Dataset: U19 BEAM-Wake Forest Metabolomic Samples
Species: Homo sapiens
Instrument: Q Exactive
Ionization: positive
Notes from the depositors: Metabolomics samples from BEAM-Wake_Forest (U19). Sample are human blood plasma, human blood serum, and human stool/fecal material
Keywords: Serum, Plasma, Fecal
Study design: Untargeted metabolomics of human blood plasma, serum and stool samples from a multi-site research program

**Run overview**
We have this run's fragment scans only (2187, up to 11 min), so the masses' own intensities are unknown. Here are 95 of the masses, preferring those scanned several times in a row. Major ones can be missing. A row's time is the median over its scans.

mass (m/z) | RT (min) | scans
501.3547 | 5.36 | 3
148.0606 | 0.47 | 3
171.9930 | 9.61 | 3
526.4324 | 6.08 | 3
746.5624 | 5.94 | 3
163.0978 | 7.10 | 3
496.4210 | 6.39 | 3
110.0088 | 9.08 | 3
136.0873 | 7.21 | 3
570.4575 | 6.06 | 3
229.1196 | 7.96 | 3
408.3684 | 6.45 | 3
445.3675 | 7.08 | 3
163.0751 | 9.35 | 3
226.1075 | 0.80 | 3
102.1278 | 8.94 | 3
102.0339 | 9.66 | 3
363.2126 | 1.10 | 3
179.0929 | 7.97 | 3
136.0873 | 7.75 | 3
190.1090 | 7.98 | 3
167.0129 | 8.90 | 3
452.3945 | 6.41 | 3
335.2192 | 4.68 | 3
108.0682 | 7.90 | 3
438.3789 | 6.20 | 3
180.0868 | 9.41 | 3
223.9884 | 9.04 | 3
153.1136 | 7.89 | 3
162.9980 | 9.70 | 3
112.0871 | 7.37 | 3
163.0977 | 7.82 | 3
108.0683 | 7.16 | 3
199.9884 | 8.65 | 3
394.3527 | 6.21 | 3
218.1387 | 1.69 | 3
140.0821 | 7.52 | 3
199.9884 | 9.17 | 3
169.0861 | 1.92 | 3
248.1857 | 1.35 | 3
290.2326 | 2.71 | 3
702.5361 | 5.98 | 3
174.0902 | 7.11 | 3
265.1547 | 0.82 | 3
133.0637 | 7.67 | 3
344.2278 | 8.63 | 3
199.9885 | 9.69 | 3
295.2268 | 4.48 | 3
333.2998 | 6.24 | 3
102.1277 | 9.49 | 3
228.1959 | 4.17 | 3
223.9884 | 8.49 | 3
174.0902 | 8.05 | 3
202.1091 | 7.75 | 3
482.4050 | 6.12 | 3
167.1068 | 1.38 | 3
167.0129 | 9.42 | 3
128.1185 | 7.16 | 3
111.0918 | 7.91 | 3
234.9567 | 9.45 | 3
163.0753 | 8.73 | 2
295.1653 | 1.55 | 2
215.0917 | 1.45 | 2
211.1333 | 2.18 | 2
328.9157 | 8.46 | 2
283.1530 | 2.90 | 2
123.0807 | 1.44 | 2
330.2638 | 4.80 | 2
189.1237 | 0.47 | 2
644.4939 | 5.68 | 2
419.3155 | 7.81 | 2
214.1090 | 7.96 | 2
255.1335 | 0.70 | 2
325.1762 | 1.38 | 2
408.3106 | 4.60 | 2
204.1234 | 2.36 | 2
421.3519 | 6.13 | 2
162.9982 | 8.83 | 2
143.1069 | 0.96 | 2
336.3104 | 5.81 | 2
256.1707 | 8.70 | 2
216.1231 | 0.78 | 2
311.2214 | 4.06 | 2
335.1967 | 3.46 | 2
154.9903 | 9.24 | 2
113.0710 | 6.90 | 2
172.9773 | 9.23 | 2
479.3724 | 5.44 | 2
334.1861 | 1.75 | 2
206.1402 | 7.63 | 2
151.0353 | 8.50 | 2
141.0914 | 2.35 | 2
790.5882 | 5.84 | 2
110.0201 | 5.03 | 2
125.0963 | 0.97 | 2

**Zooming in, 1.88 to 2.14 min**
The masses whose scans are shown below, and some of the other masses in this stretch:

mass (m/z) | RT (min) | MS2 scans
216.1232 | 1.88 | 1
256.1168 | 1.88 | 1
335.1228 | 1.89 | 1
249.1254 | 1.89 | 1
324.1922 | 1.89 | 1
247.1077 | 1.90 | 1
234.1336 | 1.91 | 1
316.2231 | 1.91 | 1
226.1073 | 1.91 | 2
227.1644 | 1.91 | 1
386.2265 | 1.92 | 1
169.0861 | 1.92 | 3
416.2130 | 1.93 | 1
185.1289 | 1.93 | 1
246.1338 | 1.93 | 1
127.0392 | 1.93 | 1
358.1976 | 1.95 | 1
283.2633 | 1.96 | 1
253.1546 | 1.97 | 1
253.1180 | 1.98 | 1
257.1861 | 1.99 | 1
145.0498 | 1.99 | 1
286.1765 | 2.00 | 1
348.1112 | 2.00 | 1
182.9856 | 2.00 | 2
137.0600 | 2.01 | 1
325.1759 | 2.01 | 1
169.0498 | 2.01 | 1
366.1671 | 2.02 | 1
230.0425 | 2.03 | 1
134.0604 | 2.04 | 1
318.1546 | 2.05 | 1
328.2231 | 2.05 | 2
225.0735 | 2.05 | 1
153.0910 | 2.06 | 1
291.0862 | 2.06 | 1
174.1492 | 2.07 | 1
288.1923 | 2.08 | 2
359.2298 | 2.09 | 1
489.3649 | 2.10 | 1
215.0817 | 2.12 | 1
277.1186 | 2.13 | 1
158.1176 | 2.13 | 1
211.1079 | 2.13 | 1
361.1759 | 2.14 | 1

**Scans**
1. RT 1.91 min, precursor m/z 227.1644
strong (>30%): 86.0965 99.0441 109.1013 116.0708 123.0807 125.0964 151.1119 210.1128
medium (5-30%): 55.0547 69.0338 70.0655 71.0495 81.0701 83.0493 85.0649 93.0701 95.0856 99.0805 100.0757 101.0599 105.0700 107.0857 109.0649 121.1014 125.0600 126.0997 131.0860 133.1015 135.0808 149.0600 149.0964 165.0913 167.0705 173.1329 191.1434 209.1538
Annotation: Neutral losses: H2O to 209.1538, 2 H2O to 191.1434, 3 H2O to 173.1329. Low-mass fragments fit 151.1119 C10H15O+, 125.0964 C8H13O+, 125.0600 C7H9O2+, 123.0807 C8H11O+, 121.1014 C9H13+, 109.1013 C8H13+, 109.0649 C7H9O+, 107.0857 C8H11+, 101.0599 C5H9O2+, 99.0805 C6H11O+, 99.0441 C5H7O2+, 95.0856 C7H11+, 93.0701 C7H9+, 85.0649 C5H9O+, 83.0493 C5H7O+, 81.0701 C6H9+, 71.0495 C4H7O+, 69.0338 C4H5O+, 55.0547 C4H7+. No formula scored well. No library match.

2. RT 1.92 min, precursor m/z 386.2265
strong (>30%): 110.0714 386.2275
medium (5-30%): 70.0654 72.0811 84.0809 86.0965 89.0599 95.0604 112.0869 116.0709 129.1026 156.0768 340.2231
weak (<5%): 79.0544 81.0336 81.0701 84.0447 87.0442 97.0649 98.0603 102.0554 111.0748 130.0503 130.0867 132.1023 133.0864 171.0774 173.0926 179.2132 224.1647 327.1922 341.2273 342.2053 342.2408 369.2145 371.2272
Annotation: Low-mass fragments fit 156.0768 C6H10N3O2+, 133.0864 C6H13O3+, 130.0503 C5H8NO3+, 129.1026 C6H13N2O+, 116.0709 C5H10NO2+, 112.0869 C5H10N3+, 110.0714 C5H8N3+, 95.0604 C5H7N2+, 89.0599 C4H9O2+, 86.0965 C5H12N+, 84.0809 C5H10N+, 84.0447 C4H6NO+, 81.0701 C6H9+, 81.0336 C5H5O+, 72.0811 C4H10N+, 70.0654 C4H8N+. No formula scored well. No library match.

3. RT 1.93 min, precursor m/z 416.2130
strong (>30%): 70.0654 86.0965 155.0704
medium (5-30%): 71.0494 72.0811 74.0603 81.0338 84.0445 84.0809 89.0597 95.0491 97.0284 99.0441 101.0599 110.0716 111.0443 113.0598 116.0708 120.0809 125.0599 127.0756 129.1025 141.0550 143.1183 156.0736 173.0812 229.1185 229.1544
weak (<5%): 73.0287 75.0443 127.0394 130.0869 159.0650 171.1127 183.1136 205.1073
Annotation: Composition C16H34NO11+; not identified further. Estimated probability 0.97. Class: Organooxygen compounds.
Peak assignments:
71.0494 C4H7O+
73.0287 C3H5O2+
75.0443 C3H7O2+
81.0338 C5H5O+
89.0597 C4H9O2+
95.0491 C6H7O+
97.0284 C5H5O2+
99.0441 C5H7O2+
101.0599 C5H9O2+
111.0443 C6H7O2+
113.0598 C6H9O2+
125.0599 C7H9O2+
127.0394 C6H7O3+
127.0756 C7H11O2+
141.0550 C7H9O3+
155.0704 C8H11O3+
159.0650 C7H11O4+
173.0812 C8H13O4+
205.1073 C9H17O5+

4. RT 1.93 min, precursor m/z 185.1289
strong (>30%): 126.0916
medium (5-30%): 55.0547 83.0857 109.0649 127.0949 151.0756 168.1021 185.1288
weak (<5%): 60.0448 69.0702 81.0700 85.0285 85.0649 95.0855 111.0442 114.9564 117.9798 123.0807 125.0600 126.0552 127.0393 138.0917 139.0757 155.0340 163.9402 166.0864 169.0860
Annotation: C9H17N2O2+; most likely C9H16N2O2 as [M+H]+. No structure assigned. Estimated probability 0.74.
Peak assignments:
55.0547 C4H7+
83.0857 C6H11+
109.0649 C7H9O+ loss of C2H8N2O
123.0807 C8H11O+ loss of CH6N2O
126.0916 C7H12NO+ loss of C2H5NO
168.1021 C9H14NO2+ loss of NH3
185.1288 C9H17N2O2+ precursor

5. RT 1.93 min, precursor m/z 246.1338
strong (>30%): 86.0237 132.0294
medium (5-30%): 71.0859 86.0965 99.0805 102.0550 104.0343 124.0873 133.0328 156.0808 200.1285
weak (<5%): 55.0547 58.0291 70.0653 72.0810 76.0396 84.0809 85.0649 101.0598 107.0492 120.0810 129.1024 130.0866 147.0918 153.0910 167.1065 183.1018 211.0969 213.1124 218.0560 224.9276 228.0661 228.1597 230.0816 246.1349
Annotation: C11H20NO5+; most likely C11H19NO5 as [M+H]+. No structure assigned. Estimated probability 0.96. Class: Carboxylic acids and derivatives.
Peak assignments:
58.0291 C2H4NO+
70.0653 C4H8N+
71.0859 C5H11+
86.0237 C3H4NO2+
86.0965 C5H12N+
99.0805 C6H11O+
102.0550 C4H8NO2+
104.0343 C3H6NO3+
132.0294 C4H6NO4+
156.0808 C11H10N+
200.1285 C10H18NO3+ loss of CH2O2
246.1349 C11H20NO5+ precursor
Candidates for C11H19NO5 [M+H]+, with the chance of each:
CCCCCC(=O)CC(NCC(=O)O)C(=O)O (in silico) 0.20
not listed 0.80

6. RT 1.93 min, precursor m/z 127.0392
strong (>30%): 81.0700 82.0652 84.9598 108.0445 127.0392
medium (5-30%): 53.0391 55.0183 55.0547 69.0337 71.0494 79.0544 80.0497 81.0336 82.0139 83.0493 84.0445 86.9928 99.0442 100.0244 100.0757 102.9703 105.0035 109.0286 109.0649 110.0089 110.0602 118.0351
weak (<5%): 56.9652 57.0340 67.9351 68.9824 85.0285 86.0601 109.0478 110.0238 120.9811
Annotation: Composition C6H7O3+; not identified further. A better scan would help confirm this. Much of the strong signal is not assigned to this ion.

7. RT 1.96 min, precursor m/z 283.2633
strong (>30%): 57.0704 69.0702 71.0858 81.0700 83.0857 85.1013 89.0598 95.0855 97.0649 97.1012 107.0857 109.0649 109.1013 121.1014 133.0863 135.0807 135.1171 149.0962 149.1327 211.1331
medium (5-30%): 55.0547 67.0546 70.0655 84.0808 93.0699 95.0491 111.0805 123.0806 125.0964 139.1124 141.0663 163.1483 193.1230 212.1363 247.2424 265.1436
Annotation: Neutral losses: 2 H2O to 247.2424. Low-mass fragments fit 139.1124 C9H15O+, 125.0964 C8H13O+, 111.0805 C7H11O+, 109.1013 C8H13+, 97.1012 C7H13+, 97.0649 C6H9O+, 95.0855 C7H11+, 89.0598 C4H9O2+, 85.1013 C6H13+, 83.0857 C6H11+, 81.0700 C6H9+, 71.0858 C5H11+, 70.0655 C4H8N+, 69.0702 C5H9+, 67.0546 C5H7+, 57.0704 C4H9+, 55.0547 C4H7+. No formula scored well. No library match.

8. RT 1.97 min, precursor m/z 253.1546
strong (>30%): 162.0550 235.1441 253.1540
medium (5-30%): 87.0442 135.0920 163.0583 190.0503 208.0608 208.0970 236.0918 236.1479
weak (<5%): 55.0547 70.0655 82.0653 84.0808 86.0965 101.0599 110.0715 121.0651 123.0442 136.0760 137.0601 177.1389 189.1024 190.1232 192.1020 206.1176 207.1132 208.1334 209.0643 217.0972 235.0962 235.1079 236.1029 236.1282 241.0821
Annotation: Neutral losses: H2O to 235.1441. Ranked ion formulas (unconfirmed): C13H21N2O3+, score 0.88. Top candidate: [M+H]+ of C13H20N2O3. Assuming C13H21N2O3+: fragment formulas: 235.1441 C13H19N2O2+, 208.0970 C11H14NO3+, 192.1020 C11H14NO2+, 135.0920 C8H11N2+, 101.0599 C5H9O2+, 87.0442 C4H7O2+, 84.0808 C5H10N+, 82.0653 C5H8N+. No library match.

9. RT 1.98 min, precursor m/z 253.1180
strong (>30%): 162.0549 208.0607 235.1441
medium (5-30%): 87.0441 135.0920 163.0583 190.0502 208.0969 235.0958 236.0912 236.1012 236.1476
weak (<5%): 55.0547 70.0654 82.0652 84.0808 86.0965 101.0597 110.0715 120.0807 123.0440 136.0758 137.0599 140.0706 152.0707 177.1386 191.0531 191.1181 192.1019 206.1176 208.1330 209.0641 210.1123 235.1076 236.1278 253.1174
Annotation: Composition C12H17N2O4+; not identified further. Estimated probability 1.00.
Peak assignments:
87.0441 C4H7O2+
101.0597 C5H9O2+
135.0920 C8H11N2+
152.0707 C8H10NO2+
162.0549 C9H8NO2+ loss of C3H9NO2
190.0502 C10H8NO3+
208.0607 C10H10NO4+ loss of C2H7N
208.0969 C11H14NO3+ loss of CH3NO
236.0912 C12H14NO4+ loss of NH3
253.1174 C12H17N2O4+ precursor

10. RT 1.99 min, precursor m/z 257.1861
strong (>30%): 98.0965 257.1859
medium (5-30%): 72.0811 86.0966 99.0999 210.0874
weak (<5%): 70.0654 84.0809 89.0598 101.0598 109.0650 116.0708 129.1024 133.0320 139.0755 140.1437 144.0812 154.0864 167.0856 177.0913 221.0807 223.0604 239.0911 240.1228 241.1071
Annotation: C13H25N2O3+; most likely C13H24N2O3 as [M+H]+. No structure assigned. Estimated probability 0.91. Class: Carboxylic acids and derivatives.
Peak assignments:
70.0654 C4H8N+
72.0811 C4H10N+
86.0966 C5H12N+
98.0965 C6H12N+
140.1437 C9H18N+
144.0812 C10H10N+
257.1859 C13H25N2O3+ precursor

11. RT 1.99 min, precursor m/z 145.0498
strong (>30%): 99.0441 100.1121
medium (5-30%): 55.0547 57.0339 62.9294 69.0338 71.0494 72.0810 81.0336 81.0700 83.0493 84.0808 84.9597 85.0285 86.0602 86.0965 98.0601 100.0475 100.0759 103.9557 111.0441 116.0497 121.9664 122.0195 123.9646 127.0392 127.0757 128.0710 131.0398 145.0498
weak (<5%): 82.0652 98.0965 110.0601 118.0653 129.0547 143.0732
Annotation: Neutral losses: H2O to 127.0392, CH2O2 to 99.0441, C2H4O2 to 85.0285, C2H2O3 to 71.0494. Low-mass fragments fit 127.0392 C6H7O3+, 111.0441 C6H7O2+, 99.0441 C5H7O2+, 85.0285 C4H5O2+, 83.0493 C5H7O+, 81.0336 C5H5O+, 71.0494 C4H7O+, 69.0338 C4H5O+, 57.0339 C3H5O+, 55.0547 C4H7+. No formula scored well. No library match.

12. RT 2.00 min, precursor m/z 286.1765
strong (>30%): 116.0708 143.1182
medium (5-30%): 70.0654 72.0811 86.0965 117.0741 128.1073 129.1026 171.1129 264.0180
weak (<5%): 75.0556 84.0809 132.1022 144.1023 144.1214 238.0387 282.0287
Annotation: Tentatively Gly-Ile-Pro, CCC(C)C(NC(=O)CN)C(=O)N1CCCC1C(=O)O or a related isomer (C13H23N3O4, [M+H]+). Estimated probability 0.50. Class: Carboxylic acids and derivatives.
Peak assignments:
70.0654 C4H8N+
72.0811 C4H10N+
75.0556 C2H7N2O+
86.0965 C5H12N+
116.0708 C5H10NO2+
128.1073 C7H14NO+
129.1026 C6H13N2O+
143.1182 C7H15N2O+
171.1129 C8H15N2O2+

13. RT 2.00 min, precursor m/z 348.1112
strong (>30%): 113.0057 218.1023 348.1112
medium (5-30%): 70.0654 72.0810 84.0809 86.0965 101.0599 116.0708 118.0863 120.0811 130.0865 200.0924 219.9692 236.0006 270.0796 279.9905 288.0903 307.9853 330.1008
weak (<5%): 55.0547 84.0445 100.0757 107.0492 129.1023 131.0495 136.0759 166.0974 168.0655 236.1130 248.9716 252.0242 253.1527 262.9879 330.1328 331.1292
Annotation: Neutral losses: H2O to 330.1008, C2H4O2 to 288.0903. Ranked ion formulas (unconfirmed): C14H22NO7S+, score 0.89. Top candidate: [M+H]+ of C14H21NO7S. Assuming C14H22NO7S+: fragments: 330.1008 C14H20NO6S+, 288.0903 C12H18NO5S+, 270.0796 C12H16NO4S+, 236.1130 C9H18NO6+, 218.1023 C9H16NO5+, 200.0924 C9H14NO4+, 168.0655 C8H10NO3+, 136.0759 C8H10NO+, 131.0495 C9H7O+, 130.0865 C6H12NO2+, 120.0811 C8H10N+, 118.0863 C5H12NO2+, 116.0708 C5H10NO2+, 113.0057 C5H5OS+, 107.0492 C7H7O+, 101.0599 C5H9O2+, 100.0757 C5H10NO+, 86.0965 C5H12N+, 84.0809 C5H10N+, 84.0445 C4H6NO+, 72.0810 C4H10N+, 70.0654 C4H8N+, 55.0547 C4H7+. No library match.

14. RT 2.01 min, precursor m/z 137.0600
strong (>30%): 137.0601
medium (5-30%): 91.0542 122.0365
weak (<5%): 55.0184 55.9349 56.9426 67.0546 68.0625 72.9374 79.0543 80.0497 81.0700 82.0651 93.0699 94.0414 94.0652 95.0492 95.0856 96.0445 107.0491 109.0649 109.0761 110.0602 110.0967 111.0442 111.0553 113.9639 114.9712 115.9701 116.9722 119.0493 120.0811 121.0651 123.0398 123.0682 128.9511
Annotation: Composition C8H9O2+; not identified further. Estimated probability 0.99.
Peak assignments:
55.0184 C3H3O+ loss of C5H6O
67.0546 C5H7+ loss of C3H2O2
79.0543 C6H7+ loss of C2H2O2
81.0700 C6H9+ loss of C2O2
91.0542 C7H7+ loss of CH2O2
93.0699 C7H9+ loss of CO2
94.0414 C6H6O+•
95.0492 C6H7O+ loss of C2H2O
107.0491 C7H7O+ loss of CH2O
109.0649 C7H9O+ loss of CO
111.0442 C6H7O2+ loss of C2H2
119.0493 C8H7O+ loss of H2O
122.0365 C7H6O2+•
137.0601 C8H9O2+ precursor

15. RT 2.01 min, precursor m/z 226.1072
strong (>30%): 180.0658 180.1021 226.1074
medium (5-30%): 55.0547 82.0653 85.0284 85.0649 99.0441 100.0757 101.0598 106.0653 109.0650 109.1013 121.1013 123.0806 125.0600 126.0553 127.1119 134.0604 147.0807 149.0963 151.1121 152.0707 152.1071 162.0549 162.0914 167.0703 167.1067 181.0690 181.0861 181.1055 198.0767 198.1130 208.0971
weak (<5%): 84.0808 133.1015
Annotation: C11H16NO4+; most likely C11H15NO4 as [M+H]+. No structure assigned. Estimated probability 0.79.
Peak assignments:
55.0547 C4H7+
82.0653 C5H8N+
84.0808 C5H10N+
85.0284 C4H5O2+
85.0649 C5H9O+
99.0441 C5H7O2+
100.0757 C5H10NO+
101.0598 C5H9O2+
106.0653 C7H8N+
109.0650 C7H9O+
109.1013 C8H13+
121.1013 C9H13+
123.0806 C8H11O+
125.0600 C7H9O2+
126.0553 C6H8NO2+
127.1119 C8H15O+ loss of C3HNO3
133.1015 C10H13+ loss of CH3NO4
134.0604 C8H8NO+ loss of C3H8O3
147.0807 C10H11O+ loss of CH5NO3
149.0963 C10H13O+ loss of CH3NO3
151.1121 C10H15O+ loss of CHNO3
152.0707 C8H10NO2+ loss of C3H6O2
152.1071 C9H14NO+ loss of C2H2O3
162.0549 C9H8NO2+
162.0914 C10H12NO+ loss of CH2O2 + H2O
167.0703 C9H11O3+ loss of C2H5NO
167.1067 C10H15O2+ loss of CHNO2
180.0658 C9H10NO3+ loss of C2H6O
180.1021 C10H14NO2+ loss of CH2O2
181.0861 C10H13O3+ loss of CH3NO
198.0767 C9H12NO4+ loss of C2H4
198.1130 C10H16NO3+ loss of CO
208.0971 C11H14NO3+ loss of H2O
226.1074 C11H16NO4+ precursor

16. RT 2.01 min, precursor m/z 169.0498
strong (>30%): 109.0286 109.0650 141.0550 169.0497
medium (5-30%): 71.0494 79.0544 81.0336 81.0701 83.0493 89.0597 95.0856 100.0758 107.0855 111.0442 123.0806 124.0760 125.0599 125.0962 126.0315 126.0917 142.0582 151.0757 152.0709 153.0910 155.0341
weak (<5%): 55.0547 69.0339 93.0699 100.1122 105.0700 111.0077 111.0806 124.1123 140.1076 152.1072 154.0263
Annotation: C8H9O4+; most likely C8H8O4 as [M+H]+. No structure assigned. Estimated probability 0.94.
Peak assignments:
55.0547 C4H7+
69.0339 C4H5O+
71.0494 C4H7O+ loss of C4H2O3
79.0544 C6H7+ loss of C2H2O4
81.0336 C5H5O+ loss of C3H4O3
81.0701 C6H9+ loss of C2O4
83.0493 C5H7O+ loss of C3H2O3
109.0286 C6H5O2+ loss of C2H4O2
111.0077 C5H3O3+ loss of C3H6O
111.0442 C6H7O2+ loss of C2H2O2
125.0599 C7H9O2+ loss of CO2
126.0315 C6H6O3+•
141.0550 C7H9O3+ loss of CO
155.0341 C7H7O4+ loss of CH2
169.0497 C8H9O4+ precursor
Candidates for C8H8O4 [M+H]+, with the chance of each:
2,6-Dimethoxyquinone, COC1=CC(=O)C=C(OC)C1=O 0.18
2,5-Dimethoxy-1,4-benzoquinone, COC1=CC(=O)C(OC)=CC1=O 0.14
4,5-dimethoxycyclohexa-3,5-diene-1,2-dione, COC1=CC(=O)C(=O)C=C1OC 0.05
3,5-dimethoxycyclohexa-3,5-diene-1,2-dione, COC1=CC(=O)C(=O)C(OC)=C1 0.04
not listed 0.59

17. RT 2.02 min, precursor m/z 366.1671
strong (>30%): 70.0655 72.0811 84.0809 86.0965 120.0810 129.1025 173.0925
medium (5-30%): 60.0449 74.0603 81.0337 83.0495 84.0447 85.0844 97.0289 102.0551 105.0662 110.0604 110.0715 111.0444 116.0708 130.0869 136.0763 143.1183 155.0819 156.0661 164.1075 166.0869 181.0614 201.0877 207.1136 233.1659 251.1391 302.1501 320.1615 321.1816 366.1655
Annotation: C17H24N3O6+; most likely C17H23N3O6 as [M+H]+. No structure assigned. Estimated probability 0.90.
Peak assignments:
60.0449 C2H6NO+
70.0655 C4H8N+
72.0811 C4H10N+
74.0603 C3H8NO+
81.0337 C5H5O+
83.0495 C5H7O+
84.0447 C4H6NO+
84.0809 C5H10N+
86.0965 C5H12N+
97.0289 C5H5O2+
102.0551 C4H8NO2+
105.0662 C3H9N2O2+
110.0604 C6H8NO+
110.0715 C5H8N3+
111.0444 C6H7O2+
116.0708 C5H10NO2+
120.0810 C8H10N+
129.1025 C6H13N2O+
130.0869 C6H12NO2+
136.0763 C8H10NO+
143.1183 C7H15N2O+
155.0819 C7H11N2O2+
156.0661 C7H10NO3+
164.1075 C10H14NO+
166.0869 C9H12NO2+
173.0925 C7H13N2O3+
181.0614 C8H9N2O3+
201.0877 C8H13N2O4+
207.1136 C11H15N2O2+
233.1659 C14H21N2O+
251.1391 C13H19N2O3+
302.1501 C16H20N3O3+ loss of CH2O2 + H2O
320.1615 C16H22N3O4+ loss of CH2O2
366.1655 C17H24N3O6+ precursor
Candidates for C17H23N3O6 [M+H]+, with the chance of each:
Ala-Phe-Glu, CC(N)C(=O)NC(Cc1ccccc1)C(=O)NC(CCC(=O)O)C(=O)O 0.08
Ala-Glu-Phe, CC(N)C(=O)NC(CCC(=O)O)C(=O)NC(Cc1ccccc1)C(=O)O 0.06
not listed 0.86

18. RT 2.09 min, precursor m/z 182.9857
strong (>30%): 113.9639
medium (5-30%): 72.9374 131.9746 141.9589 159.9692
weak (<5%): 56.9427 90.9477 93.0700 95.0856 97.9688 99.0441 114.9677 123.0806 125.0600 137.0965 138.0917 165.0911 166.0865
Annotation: Likely inorganic or metal-containing ion. Estimated probability 0.80.

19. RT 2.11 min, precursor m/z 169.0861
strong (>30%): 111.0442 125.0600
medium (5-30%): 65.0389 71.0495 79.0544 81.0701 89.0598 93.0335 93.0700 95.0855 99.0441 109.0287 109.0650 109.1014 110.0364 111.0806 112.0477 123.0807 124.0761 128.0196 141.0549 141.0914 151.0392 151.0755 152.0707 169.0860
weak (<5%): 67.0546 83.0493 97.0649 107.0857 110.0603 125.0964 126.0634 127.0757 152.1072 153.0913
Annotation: C9H13O3+; most likely C9H12O3 as [M+H]+. No structure assigned. Estimated probability 0.86.
Peak assignments:
65.0389 C5H5+
67.0546 C5H7+
71.0495 C4H7O+ loss of C5H6O2
79.0544 C6H7+ loss of C3H6O3
81.0701 C6H9+ loss of C3H4O3
83.0493 C5H7O+ loss of C4H6O2
89.0598 C4H9O2+ loss of C5H4O
93.0335 C6H5O+ loss of C3H8O2
93.0700 C7H9+ loss of C2H4O3
95.0855 C7H11+ loss of C2H2O3
99.0441 C5H7O2+ loss of C4H6O
107.0857 C8H11+ loss of CH2O3
109.0287 C6H5O2+ loss of C3H8O
109.0650 C7H9O+ loss of C2H4O2
111.0442 C6H7O2+ loss of C3H6O
111.0806 C7H11O+ loss of C2H2O2
123.0807 C8H11O+ loss of CH2O2
125.0600 C7H9O2+ loss of C2H4O
125.0964 C8H13O+ loss of CO2
127.0757 C7H11O2+ loss of C2H2O
141.0549 C7H9O3+ loss of C2H4
141.0914 C8H13O2+ loss of CO
151.0755 C9H11O2+ loss of H2O
169.0860 C9H13O3+ precursor

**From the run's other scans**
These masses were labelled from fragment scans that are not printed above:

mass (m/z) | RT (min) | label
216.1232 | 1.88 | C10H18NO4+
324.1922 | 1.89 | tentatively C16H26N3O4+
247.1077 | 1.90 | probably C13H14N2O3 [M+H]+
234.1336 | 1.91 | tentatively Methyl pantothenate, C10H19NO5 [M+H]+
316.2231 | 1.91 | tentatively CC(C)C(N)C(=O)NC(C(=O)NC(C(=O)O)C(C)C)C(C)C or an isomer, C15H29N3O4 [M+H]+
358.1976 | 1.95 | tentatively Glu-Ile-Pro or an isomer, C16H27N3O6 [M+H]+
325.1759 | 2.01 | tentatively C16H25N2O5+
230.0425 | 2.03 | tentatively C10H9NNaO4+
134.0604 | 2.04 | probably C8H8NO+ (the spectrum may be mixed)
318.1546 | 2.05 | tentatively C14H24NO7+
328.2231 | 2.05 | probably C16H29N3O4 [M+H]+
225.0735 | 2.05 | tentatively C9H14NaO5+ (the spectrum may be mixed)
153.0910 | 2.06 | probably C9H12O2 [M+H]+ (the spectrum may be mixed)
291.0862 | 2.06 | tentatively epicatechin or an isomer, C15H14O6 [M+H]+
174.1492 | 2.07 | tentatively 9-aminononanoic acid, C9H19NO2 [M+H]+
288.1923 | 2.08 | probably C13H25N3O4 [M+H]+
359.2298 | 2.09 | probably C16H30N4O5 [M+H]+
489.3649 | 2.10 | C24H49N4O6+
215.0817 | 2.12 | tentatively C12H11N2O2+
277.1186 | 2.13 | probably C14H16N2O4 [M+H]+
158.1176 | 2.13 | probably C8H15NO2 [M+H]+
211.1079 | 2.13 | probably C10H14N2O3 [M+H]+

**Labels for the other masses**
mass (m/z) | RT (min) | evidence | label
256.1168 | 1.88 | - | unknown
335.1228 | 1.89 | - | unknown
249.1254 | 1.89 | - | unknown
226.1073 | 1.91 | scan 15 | probably C11H15NO4 [M+H]+
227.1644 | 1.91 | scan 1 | unknown
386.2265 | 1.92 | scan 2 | unknown
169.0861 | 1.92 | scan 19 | probably C9H12O3 [M+H]+
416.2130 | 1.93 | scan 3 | C16H34NO11+
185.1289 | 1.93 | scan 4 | probably C9H16N2O2 [M+H]+
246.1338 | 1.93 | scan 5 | probably C11H19NO5 [M+H]+
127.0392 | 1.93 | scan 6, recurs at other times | probably C6H7O3+ (the spectrum may be mixed) (perhaps background, or a peak's tail)
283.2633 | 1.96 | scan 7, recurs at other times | unknown (perhaps background, or a peak's tail)
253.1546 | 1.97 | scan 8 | unknown
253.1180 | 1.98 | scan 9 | C12H17N2O4+
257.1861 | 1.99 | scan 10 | probably C13H24N2O3 [M+H]+
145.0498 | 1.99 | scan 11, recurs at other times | unknown (perhaps background, or a peak's tail)
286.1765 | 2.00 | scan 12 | tentatively Gly-Ile-Pro or an isomer, C13H23N3O4 [M+H]+
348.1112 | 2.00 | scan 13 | unknown
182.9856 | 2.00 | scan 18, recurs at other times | probably an inorganic or metal-containing ion (perhaps background, or a peak's tail)
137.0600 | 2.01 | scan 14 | C8H9O2+
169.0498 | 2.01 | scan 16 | probably C8H8O4 [M+H]+
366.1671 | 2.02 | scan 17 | probably C17H23N3O6 [M+H]+
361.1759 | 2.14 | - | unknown